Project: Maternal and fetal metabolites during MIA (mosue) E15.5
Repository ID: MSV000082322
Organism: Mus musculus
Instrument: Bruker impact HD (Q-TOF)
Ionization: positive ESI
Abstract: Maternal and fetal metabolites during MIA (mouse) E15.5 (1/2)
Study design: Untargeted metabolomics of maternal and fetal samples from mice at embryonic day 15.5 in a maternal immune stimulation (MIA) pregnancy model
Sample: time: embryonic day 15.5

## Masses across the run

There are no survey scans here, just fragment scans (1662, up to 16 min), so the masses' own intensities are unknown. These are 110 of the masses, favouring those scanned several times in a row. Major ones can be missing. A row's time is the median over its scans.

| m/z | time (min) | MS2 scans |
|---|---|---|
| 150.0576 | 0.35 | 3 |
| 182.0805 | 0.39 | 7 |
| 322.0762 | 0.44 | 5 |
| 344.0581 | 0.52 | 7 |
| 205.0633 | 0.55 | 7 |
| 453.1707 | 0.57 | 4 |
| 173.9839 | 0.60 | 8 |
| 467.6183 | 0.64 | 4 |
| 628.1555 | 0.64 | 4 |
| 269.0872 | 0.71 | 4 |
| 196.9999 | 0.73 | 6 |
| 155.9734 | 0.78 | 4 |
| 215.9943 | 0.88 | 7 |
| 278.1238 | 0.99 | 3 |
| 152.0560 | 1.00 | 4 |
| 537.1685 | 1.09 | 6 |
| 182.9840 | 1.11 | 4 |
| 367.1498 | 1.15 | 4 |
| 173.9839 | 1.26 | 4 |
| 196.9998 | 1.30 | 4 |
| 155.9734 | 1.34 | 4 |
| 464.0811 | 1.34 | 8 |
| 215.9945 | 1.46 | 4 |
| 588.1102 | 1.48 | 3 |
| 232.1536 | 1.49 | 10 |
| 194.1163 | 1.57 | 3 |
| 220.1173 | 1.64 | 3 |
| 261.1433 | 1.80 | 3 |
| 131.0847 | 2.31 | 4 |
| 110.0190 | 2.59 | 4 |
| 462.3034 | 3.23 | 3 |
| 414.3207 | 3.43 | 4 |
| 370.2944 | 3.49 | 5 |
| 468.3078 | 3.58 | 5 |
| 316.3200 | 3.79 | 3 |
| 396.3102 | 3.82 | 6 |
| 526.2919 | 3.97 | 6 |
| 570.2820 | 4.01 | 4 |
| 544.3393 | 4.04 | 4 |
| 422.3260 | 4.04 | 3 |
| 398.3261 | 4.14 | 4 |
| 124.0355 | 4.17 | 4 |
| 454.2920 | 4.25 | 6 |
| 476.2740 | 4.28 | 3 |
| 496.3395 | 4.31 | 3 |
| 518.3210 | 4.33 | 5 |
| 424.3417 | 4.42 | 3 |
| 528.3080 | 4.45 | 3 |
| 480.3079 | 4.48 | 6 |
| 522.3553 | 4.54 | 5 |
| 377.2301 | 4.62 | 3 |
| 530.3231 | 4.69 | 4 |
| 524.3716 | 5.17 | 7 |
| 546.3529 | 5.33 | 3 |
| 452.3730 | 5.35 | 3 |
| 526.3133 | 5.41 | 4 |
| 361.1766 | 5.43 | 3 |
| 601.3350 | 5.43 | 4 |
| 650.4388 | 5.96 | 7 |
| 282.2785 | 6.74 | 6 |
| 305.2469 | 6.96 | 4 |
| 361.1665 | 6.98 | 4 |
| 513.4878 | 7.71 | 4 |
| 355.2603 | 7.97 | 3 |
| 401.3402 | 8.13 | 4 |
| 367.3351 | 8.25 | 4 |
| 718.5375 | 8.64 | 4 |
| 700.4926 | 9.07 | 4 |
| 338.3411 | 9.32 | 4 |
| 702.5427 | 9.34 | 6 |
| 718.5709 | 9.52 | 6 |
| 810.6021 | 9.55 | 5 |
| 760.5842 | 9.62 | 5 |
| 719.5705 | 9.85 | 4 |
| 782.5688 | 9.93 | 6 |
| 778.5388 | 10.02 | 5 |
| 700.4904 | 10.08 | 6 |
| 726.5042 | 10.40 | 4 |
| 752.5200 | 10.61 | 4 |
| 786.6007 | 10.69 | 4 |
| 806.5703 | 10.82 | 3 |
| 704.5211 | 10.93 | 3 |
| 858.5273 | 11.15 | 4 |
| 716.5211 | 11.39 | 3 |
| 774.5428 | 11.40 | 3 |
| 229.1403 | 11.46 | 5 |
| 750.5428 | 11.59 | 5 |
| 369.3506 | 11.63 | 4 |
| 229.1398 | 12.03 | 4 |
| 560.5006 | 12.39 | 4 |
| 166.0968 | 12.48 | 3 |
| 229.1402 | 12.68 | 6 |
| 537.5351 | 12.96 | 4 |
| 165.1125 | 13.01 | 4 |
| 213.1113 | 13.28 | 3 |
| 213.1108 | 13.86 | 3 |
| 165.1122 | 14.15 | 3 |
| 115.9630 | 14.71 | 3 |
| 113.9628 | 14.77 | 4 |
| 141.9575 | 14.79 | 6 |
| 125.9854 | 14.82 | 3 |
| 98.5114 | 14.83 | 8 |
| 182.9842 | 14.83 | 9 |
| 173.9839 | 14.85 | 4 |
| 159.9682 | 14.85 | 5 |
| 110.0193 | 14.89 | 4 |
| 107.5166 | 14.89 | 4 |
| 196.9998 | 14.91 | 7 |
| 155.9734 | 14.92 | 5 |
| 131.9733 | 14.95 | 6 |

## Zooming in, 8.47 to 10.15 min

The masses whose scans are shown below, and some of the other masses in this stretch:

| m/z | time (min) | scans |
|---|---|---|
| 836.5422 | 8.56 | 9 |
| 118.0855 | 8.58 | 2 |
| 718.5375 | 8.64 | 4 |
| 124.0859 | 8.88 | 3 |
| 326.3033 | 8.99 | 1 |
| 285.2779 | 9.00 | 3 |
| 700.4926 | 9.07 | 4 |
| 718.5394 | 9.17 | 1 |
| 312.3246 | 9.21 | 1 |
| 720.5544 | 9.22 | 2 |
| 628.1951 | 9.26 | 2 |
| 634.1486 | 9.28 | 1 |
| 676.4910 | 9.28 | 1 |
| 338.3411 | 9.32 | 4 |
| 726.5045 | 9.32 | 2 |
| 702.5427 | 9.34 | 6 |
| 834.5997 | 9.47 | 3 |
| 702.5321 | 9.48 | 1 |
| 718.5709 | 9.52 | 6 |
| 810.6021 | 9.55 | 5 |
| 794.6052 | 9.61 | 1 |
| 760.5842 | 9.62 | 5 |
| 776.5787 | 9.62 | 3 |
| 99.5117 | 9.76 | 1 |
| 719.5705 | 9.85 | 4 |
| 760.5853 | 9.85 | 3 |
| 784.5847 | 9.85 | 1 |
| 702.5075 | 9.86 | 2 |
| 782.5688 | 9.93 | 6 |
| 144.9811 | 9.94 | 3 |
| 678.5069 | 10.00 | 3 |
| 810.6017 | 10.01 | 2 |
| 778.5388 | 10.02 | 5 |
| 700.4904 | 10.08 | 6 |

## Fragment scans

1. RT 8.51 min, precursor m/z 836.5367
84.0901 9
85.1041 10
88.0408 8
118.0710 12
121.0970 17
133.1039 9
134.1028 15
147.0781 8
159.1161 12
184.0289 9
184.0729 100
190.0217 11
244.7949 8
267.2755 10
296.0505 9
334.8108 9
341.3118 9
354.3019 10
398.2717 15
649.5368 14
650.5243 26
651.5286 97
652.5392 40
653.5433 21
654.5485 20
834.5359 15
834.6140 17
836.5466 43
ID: C46H79NO10P+; most likely C46H78NO10P as [M+H]+. No structure assigned. This scan alone may not settle the call.
Peaks: 836.5466 precursor; 652.5392 C39H75NO4P+; 650.5243 C39H73NO4P+; 649.5368 C40H73O6+; 296.0505 C9H15NO8P+; 184.0729 C5H15NO4P+; 159.1161 C12H15+

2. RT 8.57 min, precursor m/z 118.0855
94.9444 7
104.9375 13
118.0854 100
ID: Ion formula probably C5H12NO2+. This scan alone may not settle the call.

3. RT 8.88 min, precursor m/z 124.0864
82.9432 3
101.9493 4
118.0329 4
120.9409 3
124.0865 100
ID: Ion formula probably C6H10N3+.

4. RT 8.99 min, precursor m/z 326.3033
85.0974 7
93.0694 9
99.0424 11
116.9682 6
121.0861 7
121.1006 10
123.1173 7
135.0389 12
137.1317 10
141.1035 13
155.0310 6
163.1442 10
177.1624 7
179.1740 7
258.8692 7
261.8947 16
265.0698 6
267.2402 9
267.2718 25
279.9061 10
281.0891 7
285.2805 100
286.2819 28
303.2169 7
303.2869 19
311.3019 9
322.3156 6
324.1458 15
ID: Ion formula probably C20H40NO2+. This scan alone may not settle the call. Much of the strong signal is not assigned to this ion.

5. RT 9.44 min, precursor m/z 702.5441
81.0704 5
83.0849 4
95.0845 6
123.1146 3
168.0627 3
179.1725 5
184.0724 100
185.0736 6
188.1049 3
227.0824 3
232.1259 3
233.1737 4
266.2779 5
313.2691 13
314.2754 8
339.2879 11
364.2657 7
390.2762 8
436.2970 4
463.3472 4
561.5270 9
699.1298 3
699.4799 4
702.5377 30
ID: Ion formula probably C39H77NO7P+. Class: Glycerophospholipids.
Peaks: 702.5377 precursor; 390.2762 C20H41NO4P+; 339.2879 C21H39O3+; 184.0724 C5H15NO4P+; 95.0845 C7H11+; 81.0704 C6H9+

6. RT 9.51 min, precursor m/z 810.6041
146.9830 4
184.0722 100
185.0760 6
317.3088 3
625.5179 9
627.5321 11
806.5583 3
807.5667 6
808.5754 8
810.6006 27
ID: Ion formula probably C46H85NO8P+.
Peaks: 810.6006 precursor; 627.5321 C41H71O4+; 625.5179 C41H69O4+; 184.0722 C5H15NO4P+

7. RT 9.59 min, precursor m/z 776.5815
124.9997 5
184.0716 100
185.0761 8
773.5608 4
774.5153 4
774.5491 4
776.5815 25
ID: Tentatively the lipid PC 34:1;O (C42H82NO9P, [M+H]+).
Peaks: 776.5815 precursor; 184.0716 C5H15NO4P+; 124.9997 C2H6O4P+

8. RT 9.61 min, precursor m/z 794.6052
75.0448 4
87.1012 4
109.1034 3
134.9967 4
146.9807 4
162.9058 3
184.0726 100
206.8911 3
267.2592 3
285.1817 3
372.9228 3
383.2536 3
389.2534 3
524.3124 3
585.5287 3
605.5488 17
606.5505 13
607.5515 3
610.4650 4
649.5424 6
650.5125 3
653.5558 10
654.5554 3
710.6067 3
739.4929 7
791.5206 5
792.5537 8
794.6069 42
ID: Likely the lipid PC O-38:5 (C46H84NO7P, [M+H]+).
Peaks: 794.6069 precursor; 605.5488 C39H73O4+; 184.0726 C5H15NO4P+

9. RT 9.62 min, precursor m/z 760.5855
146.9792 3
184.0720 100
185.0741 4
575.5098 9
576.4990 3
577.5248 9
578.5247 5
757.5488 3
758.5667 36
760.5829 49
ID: C42H83NO8P+; most likely C42H82NO8P as [M+H]+. No structure assigned. Class: Glycerophospholipids.
Peaks: 760.5829 precursor; 184.0720 C5H15NO4P+

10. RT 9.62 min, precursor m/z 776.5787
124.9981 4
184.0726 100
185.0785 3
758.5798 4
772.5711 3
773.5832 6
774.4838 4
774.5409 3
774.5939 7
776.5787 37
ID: Tentatively the lipid PC 34:1;O (C42H82NO9P, [M+H]+). This scan alone may not settle the call.
Peaks: 776.5787 precursor; 184.0726 C5H15NO4P+

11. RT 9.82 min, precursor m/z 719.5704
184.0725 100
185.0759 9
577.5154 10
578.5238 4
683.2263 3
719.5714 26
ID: C39H80N2O7P+; most likely C39H79N2O7P as [M+H]+. No structure assigned.
Peaks: 719.5714 precursor; 184.0725 C5H15NO4P+

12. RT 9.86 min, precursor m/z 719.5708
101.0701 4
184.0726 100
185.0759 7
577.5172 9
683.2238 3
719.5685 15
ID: C39H80N2O7P+; most likely C39H79N2O7P as [M+H]+. No structure assigned.
Peaks: 719.5685 precursor; 184.0726 C5H15NO4P+

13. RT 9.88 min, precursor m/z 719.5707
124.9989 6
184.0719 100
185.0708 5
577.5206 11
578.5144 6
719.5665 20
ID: C39H80N2O7P+; most likely C39H79N2O7P as [M+H]+. No structure assigned.
Peaks: 719.5665 precursor; 578.5144 C36H68NO4+; 184.0719 C5H15NO4P+; 124.9989 C2H6O4P+

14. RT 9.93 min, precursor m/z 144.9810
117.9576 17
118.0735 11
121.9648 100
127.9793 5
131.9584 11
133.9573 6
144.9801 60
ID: Reads as inorganic or metal-containing ion.

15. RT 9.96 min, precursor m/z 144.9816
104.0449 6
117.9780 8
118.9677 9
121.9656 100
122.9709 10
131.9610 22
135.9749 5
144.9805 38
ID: Reads as inorganic or metal-containing ion.

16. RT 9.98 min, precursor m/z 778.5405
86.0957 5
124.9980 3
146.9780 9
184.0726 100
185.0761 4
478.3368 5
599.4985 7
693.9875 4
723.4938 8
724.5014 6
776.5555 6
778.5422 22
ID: The ion is C44H77NO8P+. Class: Glycerophospholipids.
Peaks: 778.5422 precursor; 724.5014 C44H71NO5P+ (3 H2O lost); 723.4938 C41H72O8P+ (C3H5N lost); 599.4985 C39H67O4+; 184.0726 C5H15NO4P+; 86.0957 C5H12N+

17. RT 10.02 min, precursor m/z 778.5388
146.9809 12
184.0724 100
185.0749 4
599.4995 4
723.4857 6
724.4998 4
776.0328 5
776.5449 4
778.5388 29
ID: The ion is C44H77NO8P+. Class: Glycerophospholipids.
Peaks: 778.5388 precursor; 599.4995 C39H67O4+; 184.0724 C5H15NO4P+

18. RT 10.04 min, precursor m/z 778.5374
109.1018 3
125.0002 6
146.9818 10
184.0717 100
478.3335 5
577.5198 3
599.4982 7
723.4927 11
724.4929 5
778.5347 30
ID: The ion is C44H77NO8P+. Class: Glycerophospholipids. This scan alone may not settle the call.
Peaks: 778.5347 precursor; 723.4927 C41H72O8P+ (C3H5N lost); 599.4982 C39H67O4+; 184.0717 C5H15NO4P+; 125.0002 C2H6O4P+

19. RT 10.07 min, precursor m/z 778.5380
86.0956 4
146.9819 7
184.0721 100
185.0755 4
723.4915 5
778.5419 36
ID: The ion is C44H77NO8P+. Class: Glycerophospholipids.
Peaks: 778.5419 precursor; 723.4915 C41H72O8P+ (C3H5N lost); 184.0721 C5H15NO4P+; 86.0956 C5H12N+

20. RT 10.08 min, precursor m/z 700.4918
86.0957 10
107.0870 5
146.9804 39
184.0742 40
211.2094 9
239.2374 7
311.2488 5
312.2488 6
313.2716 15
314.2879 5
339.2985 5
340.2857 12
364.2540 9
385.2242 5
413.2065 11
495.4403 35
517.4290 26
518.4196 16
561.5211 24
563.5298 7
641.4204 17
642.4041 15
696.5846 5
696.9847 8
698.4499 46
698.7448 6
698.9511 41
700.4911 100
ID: Ion formula probably C38H71NO8P+.

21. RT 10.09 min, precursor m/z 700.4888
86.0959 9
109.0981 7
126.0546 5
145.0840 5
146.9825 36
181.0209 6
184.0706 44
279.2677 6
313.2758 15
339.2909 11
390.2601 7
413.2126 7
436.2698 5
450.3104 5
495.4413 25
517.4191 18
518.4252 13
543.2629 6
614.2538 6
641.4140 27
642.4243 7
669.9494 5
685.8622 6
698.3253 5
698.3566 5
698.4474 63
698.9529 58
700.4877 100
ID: The ion is C36H72NNaO8P+. Class: Glycerophospholipids.
Peaks: 700.4877 precursor; 641.4140 C33H63NaO8P+ (C3H9N lost); 517.4191 C31H58NaO4+; 450.3104 C24H46NNaO3P+; 339.2909 C24H37N+•; 313.2758 C22H35N+•; 279.2677 C19H35O+; 146.9825 C4H4O4P+; 126.0546 C6H8NO2+; 86.0959 C5H12N+

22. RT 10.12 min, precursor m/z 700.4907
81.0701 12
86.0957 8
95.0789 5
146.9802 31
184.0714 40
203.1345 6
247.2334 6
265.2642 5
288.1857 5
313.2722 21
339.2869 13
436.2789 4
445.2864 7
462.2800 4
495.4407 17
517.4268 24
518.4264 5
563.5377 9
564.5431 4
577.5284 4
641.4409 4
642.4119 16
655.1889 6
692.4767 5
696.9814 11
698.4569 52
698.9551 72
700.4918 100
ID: Ion formula probably C38H71NO8P+.

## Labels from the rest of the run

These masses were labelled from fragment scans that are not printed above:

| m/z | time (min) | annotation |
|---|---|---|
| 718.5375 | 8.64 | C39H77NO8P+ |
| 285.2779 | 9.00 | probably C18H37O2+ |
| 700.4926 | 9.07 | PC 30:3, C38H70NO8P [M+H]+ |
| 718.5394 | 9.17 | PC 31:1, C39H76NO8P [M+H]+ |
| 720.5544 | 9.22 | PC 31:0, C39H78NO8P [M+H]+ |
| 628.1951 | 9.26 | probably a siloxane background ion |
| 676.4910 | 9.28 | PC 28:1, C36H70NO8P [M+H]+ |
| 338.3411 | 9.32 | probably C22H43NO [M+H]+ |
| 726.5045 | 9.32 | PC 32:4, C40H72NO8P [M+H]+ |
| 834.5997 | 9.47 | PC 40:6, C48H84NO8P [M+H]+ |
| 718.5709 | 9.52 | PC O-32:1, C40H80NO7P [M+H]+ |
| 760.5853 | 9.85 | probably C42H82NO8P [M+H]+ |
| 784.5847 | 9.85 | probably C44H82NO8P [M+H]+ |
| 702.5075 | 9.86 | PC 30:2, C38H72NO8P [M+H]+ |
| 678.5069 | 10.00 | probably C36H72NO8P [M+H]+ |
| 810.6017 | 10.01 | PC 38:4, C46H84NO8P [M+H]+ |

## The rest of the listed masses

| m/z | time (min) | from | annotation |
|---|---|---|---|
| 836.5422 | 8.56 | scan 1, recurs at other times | probably C46H78NO10P [M+H]+ (perhaps background, or a peak's tail) |
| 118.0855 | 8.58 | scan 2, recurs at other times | tentatively C5H12NO2+ (perhaps background, or a peak's tail) |
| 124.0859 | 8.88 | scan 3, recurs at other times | tentatively C6H10N3+ (perhaps background, or a peak's tail) |
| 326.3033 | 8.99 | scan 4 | tentatively C20H40NO2+ (the spectrum may be mixed) |
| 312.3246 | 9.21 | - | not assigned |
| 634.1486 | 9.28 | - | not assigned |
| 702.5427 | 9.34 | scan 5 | tentatively C39H77NO7P+ |
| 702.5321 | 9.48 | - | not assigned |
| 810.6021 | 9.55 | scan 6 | tentatively C46H85NO8P+ |
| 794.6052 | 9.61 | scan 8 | likely PC O-38:5, C46H84NO7P [M+H]+ |
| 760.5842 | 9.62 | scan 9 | probably C42H82NO8P [M+H]+ |
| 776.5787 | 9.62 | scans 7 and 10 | tentatively PC 34:1;O, C42H82NO9P [M+H]+ |
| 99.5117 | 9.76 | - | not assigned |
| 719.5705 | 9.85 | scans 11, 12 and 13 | probably C39H79N2O7P [M+H]+ |
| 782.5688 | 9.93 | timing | probably [M+Na]+ of the molecule that gives 760.5853 (C42H82NO8P) |
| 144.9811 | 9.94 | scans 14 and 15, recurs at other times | probably an inorganic or metal-containing ion (perhaps background, or a peak's tail) |
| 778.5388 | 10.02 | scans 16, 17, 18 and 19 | C44H77NO8P+ |
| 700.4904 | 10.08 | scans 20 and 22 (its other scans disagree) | tentatively C38H71NO8P+ |

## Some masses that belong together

- At 9.85 min, 2 masses probably come from one molecule, C42H82NO8P: 760.5853 [M+H]+ and 782.5688 [M+Na]+.